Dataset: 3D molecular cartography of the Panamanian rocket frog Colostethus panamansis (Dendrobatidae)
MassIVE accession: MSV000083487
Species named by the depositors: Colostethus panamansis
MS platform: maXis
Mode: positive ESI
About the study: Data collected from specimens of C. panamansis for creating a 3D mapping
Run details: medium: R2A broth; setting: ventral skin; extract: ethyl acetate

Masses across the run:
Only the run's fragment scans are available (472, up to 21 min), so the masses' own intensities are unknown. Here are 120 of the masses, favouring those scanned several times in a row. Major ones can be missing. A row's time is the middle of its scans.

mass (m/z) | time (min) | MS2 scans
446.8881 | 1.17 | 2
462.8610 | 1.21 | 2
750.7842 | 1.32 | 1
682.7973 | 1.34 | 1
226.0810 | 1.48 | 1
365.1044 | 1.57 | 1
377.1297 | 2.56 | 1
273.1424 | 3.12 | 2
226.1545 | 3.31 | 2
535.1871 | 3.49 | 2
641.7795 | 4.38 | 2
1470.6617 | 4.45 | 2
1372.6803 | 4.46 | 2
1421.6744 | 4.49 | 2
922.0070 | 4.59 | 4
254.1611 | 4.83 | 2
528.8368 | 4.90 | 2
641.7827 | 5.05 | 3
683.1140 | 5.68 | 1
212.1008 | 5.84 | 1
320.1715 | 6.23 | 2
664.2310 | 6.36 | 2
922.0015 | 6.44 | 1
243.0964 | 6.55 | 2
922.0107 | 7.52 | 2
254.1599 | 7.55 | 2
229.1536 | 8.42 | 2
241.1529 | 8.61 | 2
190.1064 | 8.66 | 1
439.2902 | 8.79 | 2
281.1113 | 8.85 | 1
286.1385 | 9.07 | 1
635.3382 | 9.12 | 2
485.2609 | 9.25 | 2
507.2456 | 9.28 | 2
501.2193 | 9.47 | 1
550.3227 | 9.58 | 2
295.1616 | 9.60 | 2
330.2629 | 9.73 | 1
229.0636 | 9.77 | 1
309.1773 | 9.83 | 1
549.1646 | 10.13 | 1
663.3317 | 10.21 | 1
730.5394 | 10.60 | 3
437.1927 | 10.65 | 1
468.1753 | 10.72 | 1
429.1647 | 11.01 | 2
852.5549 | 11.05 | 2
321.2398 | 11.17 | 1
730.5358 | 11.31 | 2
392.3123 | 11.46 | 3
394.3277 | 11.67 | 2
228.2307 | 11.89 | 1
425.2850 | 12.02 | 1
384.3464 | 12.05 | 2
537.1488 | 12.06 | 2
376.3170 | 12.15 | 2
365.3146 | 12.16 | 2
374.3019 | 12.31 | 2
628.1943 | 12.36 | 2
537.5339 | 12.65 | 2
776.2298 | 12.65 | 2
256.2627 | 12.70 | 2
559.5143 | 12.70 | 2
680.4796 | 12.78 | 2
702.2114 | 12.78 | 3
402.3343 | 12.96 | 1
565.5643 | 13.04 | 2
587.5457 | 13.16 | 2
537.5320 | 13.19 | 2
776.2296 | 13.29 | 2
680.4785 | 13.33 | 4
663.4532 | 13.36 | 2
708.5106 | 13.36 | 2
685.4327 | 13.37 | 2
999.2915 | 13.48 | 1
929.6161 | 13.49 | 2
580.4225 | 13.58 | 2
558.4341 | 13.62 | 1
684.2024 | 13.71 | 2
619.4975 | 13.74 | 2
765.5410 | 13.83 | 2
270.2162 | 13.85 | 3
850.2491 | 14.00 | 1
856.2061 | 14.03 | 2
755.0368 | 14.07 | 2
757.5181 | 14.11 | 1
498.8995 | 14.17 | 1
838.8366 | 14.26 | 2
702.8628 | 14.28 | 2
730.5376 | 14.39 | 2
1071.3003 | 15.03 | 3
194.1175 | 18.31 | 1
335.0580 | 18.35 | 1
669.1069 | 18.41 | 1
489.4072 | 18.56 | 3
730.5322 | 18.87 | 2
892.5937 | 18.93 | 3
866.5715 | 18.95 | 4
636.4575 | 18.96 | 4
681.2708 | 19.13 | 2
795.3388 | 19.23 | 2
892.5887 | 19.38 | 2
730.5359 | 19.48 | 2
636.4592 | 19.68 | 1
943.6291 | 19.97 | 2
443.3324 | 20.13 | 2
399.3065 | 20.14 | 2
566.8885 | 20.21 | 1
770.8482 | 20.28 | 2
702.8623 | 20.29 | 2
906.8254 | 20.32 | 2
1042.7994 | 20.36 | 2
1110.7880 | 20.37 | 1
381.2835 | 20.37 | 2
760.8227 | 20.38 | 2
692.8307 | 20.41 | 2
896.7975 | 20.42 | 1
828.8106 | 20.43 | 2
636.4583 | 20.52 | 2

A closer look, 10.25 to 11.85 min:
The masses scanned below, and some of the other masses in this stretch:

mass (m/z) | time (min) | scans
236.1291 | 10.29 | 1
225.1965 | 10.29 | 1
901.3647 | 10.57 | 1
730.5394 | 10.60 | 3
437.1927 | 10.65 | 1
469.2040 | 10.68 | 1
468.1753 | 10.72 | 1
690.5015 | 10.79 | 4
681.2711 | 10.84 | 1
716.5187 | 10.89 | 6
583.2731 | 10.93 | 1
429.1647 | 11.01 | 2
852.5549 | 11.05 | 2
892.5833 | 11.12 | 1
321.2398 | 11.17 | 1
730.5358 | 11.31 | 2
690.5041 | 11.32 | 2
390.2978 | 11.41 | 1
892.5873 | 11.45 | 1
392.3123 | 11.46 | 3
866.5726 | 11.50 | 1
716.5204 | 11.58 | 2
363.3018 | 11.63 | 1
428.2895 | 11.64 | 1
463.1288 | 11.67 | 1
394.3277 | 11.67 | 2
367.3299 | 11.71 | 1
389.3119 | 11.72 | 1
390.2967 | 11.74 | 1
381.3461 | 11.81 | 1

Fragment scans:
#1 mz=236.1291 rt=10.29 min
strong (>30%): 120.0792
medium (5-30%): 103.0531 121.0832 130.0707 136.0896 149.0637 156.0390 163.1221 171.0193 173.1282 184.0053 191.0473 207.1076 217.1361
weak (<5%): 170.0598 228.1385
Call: Ranked ion formulas (unconfirmed): C13H18NO3+ 0.64. If right, neutral C13H17NO3, [M+H]+. Assuming C13H18NO3+: fragment formulas: 170.0598 C11H8NO+, 120.0792 C8H10N+, 103.0531 C8H7+. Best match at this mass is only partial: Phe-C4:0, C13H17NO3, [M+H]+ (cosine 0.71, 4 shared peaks).

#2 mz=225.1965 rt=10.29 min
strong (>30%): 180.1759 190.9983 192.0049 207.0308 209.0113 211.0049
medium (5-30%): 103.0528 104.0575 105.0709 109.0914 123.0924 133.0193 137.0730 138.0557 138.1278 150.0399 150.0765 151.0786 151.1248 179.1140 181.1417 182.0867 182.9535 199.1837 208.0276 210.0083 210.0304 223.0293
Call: Precursor loses CH3NO to 180.1759. Fragments with one fitting formula: 151.1248 C9H15N2+, 123.0924 C7H11N2+.

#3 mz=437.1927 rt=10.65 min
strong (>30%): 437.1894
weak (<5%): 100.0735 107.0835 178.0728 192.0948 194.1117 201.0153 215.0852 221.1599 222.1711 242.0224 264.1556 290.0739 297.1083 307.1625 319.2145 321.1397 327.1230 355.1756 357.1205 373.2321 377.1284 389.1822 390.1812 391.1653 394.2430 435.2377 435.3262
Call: Best ion formula, uncertain: C24H30NaO6+. Another ion of the same compound would help confirm this.

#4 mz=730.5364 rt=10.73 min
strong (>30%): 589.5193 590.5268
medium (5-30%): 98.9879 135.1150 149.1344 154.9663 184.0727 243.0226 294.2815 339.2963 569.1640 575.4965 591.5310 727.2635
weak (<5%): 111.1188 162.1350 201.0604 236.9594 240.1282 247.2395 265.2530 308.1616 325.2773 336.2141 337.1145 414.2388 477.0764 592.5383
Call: Ion formula C40H77NO8P+; adduct and structure open. Class: Glycerophospholipids.
Peaks: 135.1150 C10H15+ | 149.1344 C11H17+ | 184.0727 C5H15NO4P+ | 247.2395 C18H31+ | 265.2530 C18H33O+ | 294.2815 C19H36NO+ | 589.5193 C38H69O4+ | 590.5268 C34H73NO4P+

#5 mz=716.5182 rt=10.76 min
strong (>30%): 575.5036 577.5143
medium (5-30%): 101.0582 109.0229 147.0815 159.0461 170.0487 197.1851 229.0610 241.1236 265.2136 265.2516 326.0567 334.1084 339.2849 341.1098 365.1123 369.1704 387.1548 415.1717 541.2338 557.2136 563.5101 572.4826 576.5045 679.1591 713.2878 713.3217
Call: Best ion formula, uncertain: C39H75NO8P+. Class: Glycerophospholipids.
Peaks: 101.0582 C5H9O2+ | 147.0815 C10H11O+ | 229.0610 C10H14O4P+ | 241.1236 C16H17O2+ | 265.2136 C17H29O2+ | 265.2516 C18H33O+ | 575.5036 C37H67O4+

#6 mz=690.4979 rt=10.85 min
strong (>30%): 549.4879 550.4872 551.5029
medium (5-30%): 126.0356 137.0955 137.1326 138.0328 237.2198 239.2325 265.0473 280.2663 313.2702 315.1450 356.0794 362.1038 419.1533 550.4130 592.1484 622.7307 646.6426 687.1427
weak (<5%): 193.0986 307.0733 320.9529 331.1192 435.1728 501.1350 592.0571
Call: Ranked ion formulas (unconfirmed): C40H68NO8+ 0.10.

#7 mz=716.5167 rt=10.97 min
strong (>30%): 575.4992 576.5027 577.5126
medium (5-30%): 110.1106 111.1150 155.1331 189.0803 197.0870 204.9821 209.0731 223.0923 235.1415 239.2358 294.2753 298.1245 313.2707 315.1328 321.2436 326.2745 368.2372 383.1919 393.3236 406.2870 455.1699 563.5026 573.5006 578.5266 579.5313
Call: Best ion formula, uncertain: C39H75NO8P+.
Peaks: 111.1150 C8H15+ | 239.2358 C16H31O+ | 313.2707 C19H37O3+ | 321.2436 C20H33O3+ | 563.5026 C36H67O4+ | 573.5006 C34H70O4P+

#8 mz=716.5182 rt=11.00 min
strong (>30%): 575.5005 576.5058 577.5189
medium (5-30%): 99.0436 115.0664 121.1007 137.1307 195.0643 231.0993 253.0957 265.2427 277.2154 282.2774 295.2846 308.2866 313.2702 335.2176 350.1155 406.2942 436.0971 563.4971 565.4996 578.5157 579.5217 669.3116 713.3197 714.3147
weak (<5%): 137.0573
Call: Likely formula C39H74NO8P ([M+H]+, ion C39H75NO8P+).
Peaks: 99.0436 C5H7O2+ | 121.1007 C9H13+ | 137.1307 C10H17+ | 195.0643 C10H11O4+ | 277.2154 C18H29O2+ | 282.2774 C18H36NO+ | 313.2702 C19H37O3+ | 406.2942 C24H40NO4+ | 565.4996 C32H70O5P+ | 575.5005 C37H67O4+ | 577.5189 C37H69O4+ | 578.5157 C36H68NO4+

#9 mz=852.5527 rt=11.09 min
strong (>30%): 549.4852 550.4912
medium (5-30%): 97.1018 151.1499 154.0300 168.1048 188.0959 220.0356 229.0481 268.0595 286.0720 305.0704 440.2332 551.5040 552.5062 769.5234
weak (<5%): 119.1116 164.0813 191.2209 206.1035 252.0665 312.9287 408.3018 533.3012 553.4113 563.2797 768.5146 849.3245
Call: Best ion formula, uncertain: C43H83NO13P+. This scan alone may not settle the call.
Peaks: 97.1018 C7H13+ | 151.1499 C11H19+ | 206.1035 C8H16NO5+ | 220.0356 C7H11NO5P+ | 252.0665 C15H10NO3+ | 551.5040 C35H67O4+ | 553.4113 C32H57O7+ | 563.2797 C23H48O13P+ | 768.5146 C42H75NO9P+ | 769.5234 C39H78O12P+ (C4H5NO lost)

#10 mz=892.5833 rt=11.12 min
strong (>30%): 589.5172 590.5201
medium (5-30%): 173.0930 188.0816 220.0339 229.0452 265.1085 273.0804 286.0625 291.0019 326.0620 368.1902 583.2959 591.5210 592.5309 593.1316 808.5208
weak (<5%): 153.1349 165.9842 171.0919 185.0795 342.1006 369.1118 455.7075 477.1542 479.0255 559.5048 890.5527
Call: Tentatively the lipid PI 37:3 (C46H83O13P, [M+NH4]+). This scan alone may not settle the call.
Peaks: 185.0795 C9H13O4+ | 229.0452 C6H14O7P+ | 265.1085 C14H17O5+ | 368.1902 C15H30NO9+ | 592.5309 C37H70NO4+ | 808.5208 C44H75NO10P+

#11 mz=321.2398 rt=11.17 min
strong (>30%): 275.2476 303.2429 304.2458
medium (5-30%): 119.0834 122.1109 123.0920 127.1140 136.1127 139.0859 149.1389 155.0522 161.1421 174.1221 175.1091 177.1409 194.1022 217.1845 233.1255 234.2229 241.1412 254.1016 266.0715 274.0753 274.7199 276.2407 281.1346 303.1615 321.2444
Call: Fragments with one fitting formula: 149.1389 C5H17N4O+, 136.1127 C9H14N+.

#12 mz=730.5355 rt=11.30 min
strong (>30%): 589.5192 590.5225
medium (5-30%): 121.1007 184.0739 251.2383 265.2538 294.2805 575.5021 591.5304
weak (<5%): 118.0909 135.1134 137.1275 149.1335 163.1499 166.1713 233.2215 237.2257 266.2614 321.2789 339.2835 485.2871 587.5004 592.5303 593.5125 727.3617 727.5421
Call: Ion formula C40H77NO8P+; adduct and structure open.
Peaks: 121.1007 C9H13+ | 251.2383 C17H31O+ | 265.2538 C18H33O+ | 294.2805 C19H36NO+ | 589.5192 C38H69O4+ | 590.5225 C34H73NO4P+

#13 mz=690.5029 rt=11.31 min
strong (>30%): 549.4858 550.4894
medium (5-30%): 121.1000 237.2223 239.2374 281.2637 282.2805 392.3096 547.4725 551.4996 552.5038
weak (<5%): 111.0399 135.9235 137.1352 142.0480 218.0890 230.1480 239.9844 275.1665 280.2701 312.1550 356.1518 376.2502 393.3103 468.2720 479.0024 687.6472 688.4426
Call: Ion formula C37H73NO8P+; adduct and structure open.
Peaks: 121.1000 C9H13+ | 237.2223 C16H29O+ | 239.2374 C16H31O+ | 282.2805 C18H36NO+ | 547.4725 C35H63O4+ | 549.4858 C35H65O4+

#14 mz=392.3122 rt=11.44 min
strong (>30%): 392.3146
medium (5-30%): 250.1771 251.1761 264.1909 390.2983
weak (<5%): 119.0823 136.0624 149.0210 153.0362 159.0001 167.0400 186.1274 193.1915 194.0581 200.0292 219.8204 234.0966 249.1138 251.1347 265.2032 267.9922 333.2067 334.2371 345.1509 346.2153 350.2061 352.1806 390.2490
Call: Ranked ion formulas (unconfirmed): C19H42N3O5+ 0.12.

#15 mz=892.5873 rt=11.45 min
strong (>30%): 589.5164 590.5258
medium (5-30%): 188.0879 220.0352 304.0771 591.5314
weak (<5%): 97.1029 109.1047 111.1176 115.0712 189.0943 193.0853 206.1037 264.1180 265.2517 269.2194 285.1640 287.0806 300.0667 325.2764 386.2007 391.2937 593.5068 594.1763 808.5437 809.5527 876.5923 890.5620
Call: Best ion formula, uncertain: C46H87NO13P+.
Peaks: 220.0352 C7H11NO5P+ | 590.5258 C34H73NO4P+ | 808.5437 C45H79NO9P+

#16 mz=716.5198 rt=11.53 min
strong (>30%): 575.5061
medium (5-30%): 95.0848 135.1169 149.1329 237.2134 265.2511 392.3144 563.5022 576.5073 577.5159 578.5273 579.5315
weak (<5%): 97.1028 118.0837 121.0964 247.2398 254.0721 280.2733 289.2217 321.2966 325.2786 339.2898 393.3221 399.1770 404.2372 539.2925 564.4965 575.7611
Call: Lipid: PE 34:2 (C39H74NO8P, [M+H]+).
Peaks: 95.0848 C7H11+ | 135.1169 C10H15+ | 149.1329 C11H17+ | 265.2511 C18H33O+ | 392.3144 C24H42NO3+ | 563.5022 C36H67O4+ | 575.5061 C37H67O4+

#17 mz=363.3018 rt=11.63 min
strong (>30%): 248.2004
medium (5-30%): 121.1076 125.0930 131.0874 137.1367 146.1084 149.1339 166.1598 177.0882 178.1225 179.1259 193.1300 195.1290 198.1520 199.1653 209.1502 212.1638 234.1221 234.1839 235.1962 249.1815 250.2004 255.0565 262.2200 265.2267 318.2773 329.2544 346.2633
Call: Precursor loses CH3NO to 318.2773. Fragments with one fitting formula: 166.1598 C11H20N+, 149.1339 C11H17+. Ranked ion formulas (unconfirmed): C22H39N2O2+ 0.37.

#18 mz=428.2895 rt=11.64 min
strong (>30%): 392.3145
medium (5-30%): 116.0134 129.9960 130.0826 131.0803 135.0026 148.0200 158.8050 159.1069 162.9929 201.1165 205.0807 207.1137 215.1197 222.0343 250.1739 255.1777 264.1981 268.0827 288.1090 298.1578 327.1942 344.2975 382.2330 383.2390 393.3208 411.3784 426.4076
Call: Precursor loses HCl to 392.3145.

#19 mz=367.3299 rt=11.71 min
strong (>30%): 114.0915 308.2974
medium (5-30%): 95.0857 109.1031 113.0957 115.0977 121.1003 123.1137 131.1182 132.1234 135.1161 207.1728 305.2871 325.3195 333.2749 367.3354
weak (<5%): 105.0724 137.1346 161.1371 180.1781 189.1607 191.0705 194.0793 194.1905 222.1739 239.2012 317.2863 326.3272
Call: Precursor loses C2H2O to 325.3195. Fragments with one fitting formula: 109.1031 C8H13+. Ranked ion formulas (unconfirmed): C22H43N2O2+ 0.25.

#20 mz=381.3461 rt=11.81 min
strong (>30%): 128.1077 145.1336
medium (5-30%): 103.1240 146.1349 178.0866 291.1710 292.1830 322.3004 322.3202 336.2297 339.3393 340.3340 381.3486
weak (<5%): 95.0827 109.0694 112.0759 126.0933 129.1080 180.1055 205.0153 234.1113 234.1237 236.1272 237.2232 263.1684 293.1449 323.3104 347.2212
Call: Fragments with one fitting formula: 103.1240 C5H15N2+. Ranked ion formulas (unconfirmed): C23H45N2O2+ 0.43.

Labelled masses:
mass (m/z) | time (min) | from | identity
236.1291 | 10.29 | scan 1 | unknown
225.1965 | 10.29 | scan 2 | unknown
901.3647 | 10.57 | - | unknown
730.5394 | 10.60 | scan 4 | C40H77NO8P+
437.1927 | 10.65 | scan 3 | tentatively C24H30NaO6+
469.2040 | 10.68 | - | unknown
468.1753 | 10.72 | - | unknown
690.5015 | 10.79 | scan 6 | unknown
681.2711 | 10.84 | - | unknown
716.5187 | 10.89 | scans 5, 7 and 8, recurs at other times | probably C39H74NO8P [M+H]+ (perhaps background, or a peak's tail)
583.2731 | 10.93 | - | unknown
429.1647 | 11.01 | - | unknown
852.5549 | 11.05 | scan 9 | tentatively C43H83NO13P+
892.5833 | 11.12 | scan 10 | tentatively PI 37:3, C46H83O13P [M+NH4]+
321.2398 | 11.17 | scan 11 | unknown
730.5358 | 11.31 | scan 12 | C40H77NO8P+
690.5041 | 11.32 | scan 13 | C37H73NO8P+
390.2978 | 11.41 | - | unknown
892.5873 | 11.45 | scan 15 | tentatively C46H87NO13P+
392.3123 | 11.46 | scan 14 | unknown
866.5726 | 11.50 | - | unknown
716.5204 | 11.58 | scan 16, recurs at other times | PE 34:2, C39H74NO8P [M+H]+ (perhaps background, or a peak's tail)
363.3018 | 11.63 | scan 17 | unknown
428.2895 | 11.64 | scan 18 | unknown
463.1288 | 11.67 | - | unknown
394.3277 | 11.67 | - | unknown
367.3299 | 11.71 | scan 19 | unknown
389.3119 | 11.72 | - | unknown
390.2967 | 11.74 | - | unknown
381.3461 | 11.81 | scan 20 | unknown